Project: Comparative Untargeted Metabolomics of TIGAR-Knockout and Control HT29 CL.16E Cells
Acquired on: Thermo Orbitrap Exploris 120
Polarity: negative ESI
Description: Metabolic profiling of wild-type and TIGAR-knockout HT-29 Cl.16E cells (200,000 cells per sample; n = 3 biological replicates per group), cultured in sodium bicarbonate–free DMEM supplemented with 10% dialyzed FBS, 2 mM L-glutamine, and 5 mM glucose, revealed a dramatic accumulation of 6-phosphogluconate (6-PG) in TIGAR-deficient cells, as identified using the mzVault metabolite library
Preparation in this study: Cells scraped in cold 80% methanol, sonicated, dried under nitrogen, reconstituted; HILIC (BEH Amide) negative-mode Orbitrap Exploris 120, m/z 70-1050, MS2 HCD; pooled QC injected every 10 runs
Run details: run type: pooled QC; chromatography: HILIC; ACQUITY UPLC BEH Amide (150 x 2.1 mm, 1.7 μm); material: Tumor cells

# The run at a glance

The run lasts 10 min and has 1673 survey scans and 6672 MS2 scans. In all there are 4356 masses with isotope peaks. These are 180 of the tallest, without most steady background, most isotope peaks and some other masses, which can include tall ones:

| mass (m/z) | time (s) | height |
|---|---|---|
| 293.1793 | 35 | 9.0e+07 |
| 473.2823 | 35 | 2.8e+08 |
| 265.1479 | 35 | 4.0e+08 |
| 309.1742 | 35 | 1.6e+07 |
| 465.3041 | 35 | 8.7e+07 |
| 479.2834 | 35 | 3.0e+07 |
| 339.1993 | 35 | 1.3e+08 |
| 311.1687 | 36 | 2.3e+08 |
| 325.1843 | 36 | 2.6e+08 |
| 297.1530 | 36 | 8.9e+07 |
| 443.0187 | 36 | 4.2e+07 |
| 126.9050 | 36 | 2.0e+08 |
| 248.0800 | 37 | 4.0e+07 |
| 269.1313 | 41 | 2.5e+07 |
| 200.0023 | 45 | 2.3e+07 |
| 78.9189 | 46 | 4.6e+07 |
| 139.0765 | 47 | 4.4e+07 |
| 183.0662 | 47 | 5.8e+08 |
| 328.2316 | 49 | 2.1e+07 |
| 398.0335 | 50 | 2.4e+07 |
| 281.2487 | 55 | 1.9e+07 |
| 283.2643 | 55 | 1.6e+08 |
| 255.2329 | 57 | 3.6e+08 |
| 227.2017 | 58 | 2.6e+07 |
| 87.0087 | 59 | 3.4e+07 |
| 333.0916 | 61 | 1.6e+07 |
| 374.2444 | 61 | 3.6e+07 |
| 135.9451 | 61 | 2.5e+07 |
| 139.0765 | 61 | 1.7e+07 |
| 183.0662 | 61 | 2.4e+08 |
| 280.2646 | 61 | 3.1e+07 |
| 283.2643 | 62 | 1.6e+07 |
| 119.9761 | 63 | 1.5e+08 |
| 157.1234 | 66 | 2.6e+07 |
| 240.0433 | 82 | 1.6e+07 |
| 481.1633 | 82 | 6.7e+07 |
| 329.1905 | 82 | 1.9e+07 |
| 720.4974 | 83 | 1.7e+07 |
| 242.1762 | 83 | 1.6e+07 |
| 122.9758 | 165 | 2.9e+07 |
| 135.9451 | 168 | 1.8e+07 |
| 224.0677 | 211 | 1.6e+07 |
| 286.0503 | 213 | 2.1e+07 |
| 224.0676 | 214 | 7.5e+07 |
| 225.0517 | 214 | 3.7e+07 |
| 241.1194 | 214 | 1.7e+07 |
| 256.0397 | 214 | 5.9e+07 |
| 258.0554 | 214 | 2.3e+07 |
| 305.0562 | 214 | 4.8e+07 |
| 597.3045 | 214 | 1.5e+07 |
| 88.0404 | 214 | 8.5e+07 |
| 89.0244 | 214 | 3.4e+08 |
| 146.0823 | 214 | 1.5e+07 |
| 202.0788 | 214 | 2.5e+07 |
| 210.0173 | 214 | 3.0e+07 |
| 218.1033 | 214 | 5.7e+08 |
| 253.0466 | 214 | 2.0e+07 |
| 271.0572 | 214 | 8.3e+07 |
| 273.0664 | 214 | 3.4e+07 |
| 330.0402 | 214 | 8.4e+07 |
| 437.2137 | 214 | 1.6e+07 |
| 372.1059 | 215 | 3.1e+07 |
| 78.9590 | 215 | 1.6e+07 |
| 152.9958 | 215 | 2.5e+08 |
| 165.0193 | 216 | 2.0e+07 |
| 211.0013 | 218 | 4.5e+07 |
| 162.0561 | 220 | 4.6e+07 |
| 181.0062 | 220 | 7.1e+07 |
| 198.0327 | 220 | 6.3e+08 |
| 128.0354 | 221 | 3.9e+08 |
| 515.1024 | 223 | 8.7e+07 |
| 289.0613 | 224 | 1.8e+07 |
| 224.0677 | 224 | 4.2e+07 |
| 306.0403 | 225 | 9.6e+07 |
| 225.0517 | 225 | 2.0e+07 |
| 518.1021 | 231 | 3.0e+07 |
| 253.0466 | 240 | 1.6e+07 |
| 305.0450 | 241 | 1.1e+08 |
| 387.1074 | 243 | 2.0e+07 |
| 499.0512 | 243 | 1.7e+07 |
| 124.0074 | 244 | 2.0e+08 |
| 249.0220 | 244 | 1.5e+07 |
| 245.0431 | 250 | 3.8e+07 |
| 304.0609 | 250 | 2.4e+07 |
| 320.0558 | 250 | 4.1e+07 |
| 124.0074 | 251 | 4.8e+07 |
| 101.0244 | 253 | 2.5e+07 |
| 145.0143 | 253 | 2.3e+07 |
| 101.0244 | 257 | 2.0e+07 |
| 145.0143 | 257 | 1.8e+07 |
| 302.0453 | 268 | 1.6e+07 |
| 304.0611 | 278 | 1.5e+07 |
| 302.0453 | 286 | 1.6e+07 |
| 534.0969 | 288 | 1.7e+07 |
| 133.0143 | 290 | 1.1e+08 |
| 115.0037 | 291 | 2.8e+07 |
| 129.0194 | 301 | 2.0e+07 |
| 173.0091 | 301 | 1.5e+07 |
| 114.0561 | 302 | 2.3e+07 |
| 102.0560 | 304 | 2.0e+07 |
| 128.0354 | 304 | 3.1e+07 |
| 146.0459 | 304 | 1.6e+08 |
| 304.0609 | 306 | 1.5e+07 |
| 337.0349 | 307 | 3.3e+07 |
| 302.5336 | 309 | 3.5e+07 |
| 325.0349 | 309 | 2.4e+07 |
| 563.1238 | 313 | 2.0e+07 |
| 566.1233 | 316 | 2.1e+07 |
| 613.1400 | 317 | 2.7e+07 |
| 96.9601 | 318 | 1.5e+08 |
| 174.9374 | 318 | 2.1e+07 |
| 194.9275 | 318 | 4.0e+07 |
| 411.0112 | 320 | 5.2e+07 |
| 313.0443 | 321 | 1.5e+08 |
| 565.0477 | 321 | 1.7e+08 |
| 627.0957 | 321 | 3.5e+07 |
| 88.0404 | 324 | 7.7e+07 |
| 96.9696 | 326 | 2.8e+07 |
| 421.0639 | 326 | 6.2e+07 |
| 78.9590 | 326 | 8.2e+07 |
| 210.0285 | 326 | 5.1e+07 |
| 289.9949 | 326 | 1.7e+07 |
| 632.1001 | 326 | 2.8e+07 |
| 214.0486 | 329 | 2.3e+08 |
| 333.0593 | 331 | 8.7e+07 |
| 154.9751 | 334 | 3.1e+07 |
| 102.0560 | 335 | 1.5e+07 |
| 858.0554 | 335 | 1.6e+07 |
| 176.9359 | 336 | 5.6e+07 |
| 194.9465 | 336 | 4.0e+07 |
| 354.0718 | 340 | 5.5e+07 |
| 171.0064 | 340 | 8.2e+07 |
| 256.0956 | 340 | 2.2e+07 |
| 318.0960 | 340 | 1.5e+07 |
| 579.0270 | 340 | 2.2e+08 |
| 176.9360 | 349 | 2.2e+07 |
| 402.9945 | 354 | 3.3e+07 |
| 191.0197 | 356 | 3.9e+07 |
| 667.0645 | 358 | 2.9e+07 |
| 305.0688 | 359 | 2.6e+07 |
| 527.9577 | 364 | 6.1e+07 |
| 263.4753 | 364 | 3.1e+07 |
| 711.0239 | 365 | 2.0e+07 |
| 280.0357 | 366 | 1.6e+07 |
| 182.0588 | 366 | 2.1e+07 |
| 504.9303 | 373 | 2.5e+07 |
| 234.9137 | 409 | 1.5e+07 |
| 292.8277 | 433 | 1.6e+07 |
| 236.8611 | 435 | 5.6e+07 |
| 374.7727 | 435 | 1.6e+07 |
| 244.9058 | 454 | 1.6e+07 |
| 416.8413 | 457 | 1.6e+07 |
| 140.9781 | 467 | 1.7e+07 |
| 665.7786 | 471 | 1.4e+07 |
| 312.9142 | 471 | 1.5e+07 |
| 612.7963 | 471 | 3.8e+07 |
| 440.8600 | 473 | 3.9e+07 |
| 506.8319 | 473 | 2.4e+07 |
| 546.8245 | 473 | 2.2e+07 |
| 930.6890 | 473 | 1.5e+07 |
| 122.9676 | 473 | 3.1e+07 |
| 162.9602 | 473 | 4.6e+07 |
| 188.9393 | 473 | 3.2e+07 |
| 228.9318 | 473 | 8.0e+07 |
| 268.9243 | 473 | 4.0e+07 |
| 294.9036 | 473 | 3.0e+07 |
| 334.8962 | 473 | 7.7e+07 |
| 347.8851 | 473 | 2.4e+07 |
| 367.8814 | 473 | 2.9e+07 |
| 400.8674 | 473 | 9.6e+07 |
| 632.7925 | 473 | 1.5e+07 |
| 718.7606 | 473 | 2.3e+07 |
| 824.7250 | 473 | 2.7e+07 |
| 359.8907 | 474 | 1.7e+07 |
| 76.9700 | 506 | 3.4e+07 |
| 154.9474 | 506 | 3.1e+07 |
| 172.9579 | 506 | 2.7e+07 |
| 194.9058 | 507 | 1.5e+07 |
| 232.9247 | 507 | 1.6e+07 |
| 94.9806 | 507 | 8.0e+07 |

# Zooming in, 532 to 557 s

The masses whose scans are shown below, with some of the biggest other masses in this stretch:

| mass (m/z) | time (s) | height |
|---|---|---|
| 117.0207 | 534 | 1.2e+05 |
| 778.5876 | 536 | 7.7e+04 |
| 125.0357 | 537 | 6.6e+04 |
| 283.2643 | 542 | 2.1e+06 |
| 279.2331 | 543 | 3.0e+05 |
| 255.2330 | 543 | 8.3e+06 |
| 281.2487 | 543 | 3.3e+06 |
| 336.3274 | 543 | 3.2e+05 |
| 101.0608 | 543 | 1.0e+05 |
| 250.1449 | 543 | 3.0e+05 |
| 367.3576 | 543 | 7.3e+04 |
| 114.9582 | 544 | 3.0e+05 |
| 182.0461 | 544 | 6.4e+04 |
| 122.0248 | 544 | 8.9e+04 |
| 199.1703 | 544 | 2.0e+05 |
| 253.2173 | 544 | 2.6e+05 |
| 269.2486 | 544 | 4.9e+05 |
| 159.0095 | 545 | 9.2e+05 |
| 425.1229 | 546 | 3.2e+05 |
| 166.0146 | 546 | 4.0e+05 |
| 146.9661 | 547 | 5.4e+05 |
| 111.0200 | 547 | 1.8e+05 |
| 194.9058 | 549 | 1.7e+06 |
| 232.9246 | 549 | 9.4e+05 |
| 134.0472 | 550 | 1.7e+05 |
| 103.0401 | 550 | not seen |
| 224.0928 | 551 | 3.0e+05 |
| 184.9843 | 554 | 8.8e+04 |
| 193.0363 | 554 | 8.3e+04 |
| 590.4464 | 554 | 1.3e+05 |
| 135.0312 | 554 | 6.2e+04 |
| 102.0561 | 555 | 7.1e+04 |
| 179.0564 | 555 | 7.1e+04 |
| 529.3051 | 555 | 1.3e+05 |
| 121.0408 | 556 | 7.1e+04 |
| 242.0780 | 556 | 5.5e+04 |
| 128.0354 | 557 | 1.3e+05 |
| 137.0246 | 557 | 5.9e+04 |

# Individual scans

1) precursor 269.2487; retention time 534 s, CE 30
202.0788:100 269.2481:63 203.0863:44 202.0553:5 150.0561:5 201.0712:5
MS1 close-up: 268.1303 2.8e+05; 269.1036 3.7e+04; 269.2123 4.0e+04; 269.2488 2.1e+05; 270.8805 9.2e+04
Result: Ion formula probably C17H33O2-. Much of the strong signal is not assigned to this ion.

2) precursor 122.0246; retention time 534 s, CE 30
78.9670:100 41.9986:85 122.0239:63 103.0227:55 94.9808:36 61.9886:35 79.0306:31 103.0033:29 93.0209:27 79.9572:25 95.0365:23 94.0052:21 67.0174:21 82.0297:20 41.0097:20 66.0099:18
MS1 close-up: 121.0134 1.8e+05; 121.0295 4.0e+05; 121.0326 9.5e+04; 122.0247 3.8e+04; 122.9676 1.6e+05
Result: Composition C6H4NO2-; not identified further.

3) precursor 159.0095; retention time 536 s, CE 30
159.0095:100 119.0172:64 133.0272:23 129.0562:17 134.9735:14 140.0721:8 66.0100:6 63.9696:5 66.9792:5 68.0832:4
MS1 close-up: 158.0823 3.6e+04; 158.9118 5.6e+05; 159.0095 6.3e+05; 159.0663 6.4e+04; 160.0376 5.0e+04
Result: Not annotated. The spectrum may be mixed.

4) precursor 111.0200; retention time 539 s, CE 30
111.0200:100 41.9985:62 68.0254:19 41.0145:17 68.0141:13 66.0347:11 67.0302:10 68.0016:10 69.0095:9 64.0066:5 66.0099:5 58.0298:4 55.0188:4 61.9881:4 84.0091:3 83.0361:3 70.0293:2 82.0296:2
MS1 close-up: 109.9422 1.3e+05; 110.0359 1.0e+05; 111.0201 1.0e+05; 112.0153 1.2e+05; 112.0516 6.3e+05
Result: Composition C4H3N2O2-; not identified further. Confidence 1.00.
Peak formulas, by exact mass: 41.9985: CNO-; 55.0188: C3H3O-; 67.0302: C3H3N2-; 68.0016: C2N2O-•; 68.0141: C3H2NO-; 69.0095: C2HN2O-; 84.0091: C3H2NO2-; 111.0200: C4H3N2O2- (precursor)

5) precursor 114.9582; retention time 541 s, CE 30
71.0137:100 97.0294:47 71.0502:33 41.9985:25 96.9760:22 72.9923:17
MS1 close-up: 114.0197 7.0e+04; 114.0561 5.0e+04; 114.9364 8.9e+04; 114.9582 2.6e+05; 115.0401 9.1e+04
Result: No annotation.

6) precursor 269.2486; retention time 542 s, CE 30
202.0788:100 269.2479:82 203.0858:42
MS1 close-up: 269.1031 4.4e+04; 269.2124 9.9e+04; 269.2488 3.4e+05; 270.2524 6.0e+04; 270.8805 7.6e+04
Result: Ion formula probably C17H33O2-. Much of the strong signal is not assigned to this ion.

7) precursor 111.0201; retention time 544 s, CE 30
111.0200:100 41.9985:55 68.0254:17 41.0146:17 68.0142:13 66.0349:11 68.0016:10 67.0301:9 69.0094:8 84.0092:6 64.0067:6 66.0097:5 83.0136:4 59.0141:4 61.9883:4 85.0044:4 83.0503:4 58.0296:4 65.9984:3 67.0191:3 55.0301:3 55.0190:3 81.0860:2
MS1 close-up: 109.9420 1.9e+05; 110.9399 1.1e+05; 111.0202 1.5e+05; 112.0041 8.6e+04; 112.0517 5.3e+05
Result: Composition C4H3N2O2-; not identified further. Confidence 1.00.
Peak formulas, by exact mass: 41.9985: CNO-; 55.0190: C3H3O-; 55.0301: C2H3N2-; 64.0067: C3N2-•; 65.9984: C3NO-; 67.0301: C3H3N2-; 68.0016: C2N2O-•; 68.0142: C3H2NO-; 69.0094: C2HN2O-; 84.0092: C3H2NO2-; 85.0044: C2HN2O2-; 111.0200: C4H3N2O2- (precursor)

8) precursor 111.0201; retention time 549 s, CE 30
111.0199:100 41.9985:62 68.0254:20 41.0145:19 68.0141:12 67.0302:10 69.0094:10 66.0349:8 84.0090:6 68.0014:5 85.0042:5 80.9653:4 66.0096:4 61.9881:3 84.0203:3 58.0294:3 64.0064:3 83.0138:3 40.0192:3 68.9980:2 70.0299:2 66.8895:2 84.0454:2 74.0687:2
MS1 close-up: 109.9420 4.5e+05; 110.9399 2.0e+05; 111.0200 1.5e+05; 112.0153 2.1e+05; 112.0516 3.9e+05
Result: Ion C4H3N2O2-, likely [M-H]- of C4H4N2O2; structure open. Confidence 0.97.
Candidates for C4H4N2O2 [M-H]-, with the chance of each: 6% Uracil, O=c1cc[nH]c(=O)[nH]1; 6% 4-hydroxy-1H-pyrimidin-6-one, O=c1cc(O)nc[nH]1; 88% not listed
Peak formulas, by exact mass: 40.0192: C2H2N-; 41.9985: CNO-; 67.0302: C3H3N2-; 68.0141: C3H2NO-; 69.0094: C2HN2O-; 84.0090: C3H2NO2-; 85.0042: C2HN2O2-; 111.0199: C4H3N2O2- (precursor)

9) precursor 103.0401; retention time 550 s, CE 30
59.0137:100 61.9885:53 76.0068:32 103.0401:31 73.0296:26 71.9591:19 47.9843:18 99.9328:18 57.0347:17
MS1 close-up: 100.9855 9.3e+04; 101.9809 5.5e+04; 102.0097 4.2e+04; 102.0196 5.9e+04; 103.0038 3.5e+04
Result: Composition C4H7O3-; not identified further. Confidence 1.00.
Peak formulas, by exact mass: 57.0347: C3H5O-; 59.0137: C2H3O2-; 73.0296: C3H5O2-; 103.0401: C4H7O3- (precursor)

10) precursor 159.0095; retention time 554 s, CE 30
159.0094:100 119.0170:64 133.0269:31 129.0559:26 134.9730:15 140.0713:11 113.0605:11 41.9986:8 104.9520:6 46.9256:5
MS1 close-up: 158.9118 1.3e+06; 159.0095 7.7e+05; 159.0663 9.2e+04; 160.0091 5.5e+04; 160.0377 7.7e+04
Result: No confident match or formula. The spectrum may be mixed.

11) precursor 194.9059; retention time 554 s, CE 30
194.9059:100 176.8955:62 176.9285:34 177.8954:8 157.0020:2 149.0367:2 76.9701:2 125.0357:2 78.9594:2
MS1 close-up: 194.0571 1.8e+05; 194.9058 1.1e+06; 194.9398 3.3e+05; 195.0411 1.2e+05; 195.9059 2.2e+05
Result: Likely inorganic or metal-containing ion. Confidence 0.80.

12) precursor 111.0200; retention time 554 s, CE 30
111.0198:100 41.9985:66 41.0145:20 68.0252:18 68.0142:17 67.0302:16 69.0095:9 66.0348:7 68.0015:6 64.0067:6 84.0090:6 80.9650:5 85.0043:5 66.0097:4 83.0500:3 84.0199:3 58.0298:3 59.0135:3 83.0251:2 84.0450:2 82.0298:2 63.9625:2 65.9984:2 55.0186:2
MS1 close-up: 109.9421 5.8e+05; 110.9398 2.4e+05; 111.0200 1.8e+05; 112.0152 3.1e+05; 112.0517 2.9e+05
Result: Composition C4H3N2O2-; not identified further. Confidence 1.00.
Peak formulas, by exact mass: 41.9985: CNO-; 67.0302: C3H3N2-; 68.0142: C3H2NO-; 69.0095: C2HN2O-; 84.0090: C3H2NO2-; 85.0043: C2HN2O2-; 111.0198: C4H3N2O2- (precursor)

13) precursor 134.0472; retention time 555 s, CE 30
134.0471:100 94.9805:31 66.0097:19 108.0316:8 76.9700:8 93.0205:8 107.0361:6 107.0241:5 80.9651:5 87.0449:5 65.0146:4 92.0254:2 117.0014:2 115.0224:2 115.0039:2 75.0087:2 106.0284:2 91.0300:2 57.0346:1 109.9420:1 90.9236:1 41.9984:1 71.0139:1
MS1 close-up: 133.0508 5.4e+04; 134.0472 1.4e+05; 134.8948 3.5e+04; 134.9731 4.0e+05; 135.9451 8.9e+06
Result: Composition C5H4N5-; not identified further. Confidence 1.00.
Peak formulas, by exact mass: 65.0146: C3HN2-; 92.0254: C4H2N3-; 107.0361: C4H3N4-; 134.0471: C5H4N5- (precursor)

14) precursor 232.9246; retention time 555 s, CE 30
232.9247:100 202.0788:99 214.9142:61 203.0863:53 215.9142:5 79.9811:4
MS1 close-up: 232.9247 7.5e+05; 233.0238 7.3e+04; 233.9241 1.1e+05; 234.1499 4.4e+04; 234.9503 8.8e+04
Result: Likely inorganic or metal-containing ion. A better scan would help confirm this. Confidence 0.78.

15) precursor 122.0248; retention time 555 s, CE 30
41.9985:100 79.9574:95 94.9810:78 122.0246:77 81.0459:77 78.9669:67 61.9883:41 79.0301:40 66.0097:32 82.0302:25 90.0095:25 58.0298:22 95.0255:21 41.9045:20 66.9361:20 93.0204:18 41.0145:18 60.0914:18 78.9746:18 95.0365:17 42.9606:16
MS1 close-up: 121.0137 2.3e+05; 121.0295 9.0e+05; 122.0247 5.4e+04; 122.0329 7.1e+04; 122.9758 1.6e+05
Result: Ion formula probably C6H4NO2-. The spectrum may be mixed.

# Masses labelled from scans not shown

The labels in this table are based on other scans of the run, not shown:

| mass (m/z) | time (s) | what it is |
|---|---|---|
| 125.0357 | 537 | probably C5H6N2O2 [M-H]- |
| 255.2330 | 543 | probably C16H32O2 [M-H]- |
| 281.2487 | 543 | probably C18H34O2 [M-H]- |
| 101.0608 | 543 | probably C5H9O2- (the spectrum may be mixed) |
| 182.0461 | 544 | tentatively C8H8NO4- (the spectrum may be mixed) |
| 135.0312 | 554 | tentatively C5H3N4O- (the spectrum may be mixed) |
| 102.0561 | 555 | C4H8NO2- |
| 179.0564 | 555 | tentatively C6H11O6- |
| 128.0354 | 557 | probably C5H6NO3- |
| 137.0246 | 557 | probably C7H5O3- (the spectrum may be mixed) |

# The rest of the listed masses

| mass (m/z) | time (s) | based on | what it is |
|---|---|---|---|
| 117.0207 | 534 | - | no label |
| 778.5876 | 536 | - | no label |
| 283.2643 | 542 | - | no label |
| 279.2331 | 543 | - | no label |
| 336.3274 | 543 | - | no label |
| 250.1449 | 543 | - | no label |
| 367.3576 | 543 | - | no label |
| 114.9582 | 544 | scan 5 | no label |
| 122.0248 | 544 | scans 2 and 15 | probably C6H4NO2- |
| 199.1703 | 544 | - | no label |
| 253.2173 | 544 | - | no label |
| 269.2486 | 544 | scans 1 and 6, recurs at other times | tentatively C17H33O2- (the spectrum may be mixed) (perhaps background, or a peak's tail) |
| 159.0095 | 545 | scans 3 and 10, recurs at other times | no label (perhaps background, or a peak's tail) |
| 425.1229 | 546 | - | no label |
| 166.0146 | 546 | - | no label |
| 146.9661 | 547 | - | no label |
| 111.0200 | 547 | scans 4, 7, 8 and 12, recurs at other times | probably C4H4N2O2 [M-H]- (perhaps background, or a peak's tail) |
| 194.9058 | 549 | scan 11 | probably an inorganic or metal-containing ion |
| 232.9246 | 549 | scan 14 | probably an inorganic or metal-containing ion |
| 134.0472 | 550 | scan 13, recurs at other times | C5H4N5- (perhaps background, or a peak's tail) |
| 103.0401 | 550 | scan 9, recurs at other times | C4H7O3- (not in the survey scan, so doubtful) (perhaps background, or a peak's tail) |
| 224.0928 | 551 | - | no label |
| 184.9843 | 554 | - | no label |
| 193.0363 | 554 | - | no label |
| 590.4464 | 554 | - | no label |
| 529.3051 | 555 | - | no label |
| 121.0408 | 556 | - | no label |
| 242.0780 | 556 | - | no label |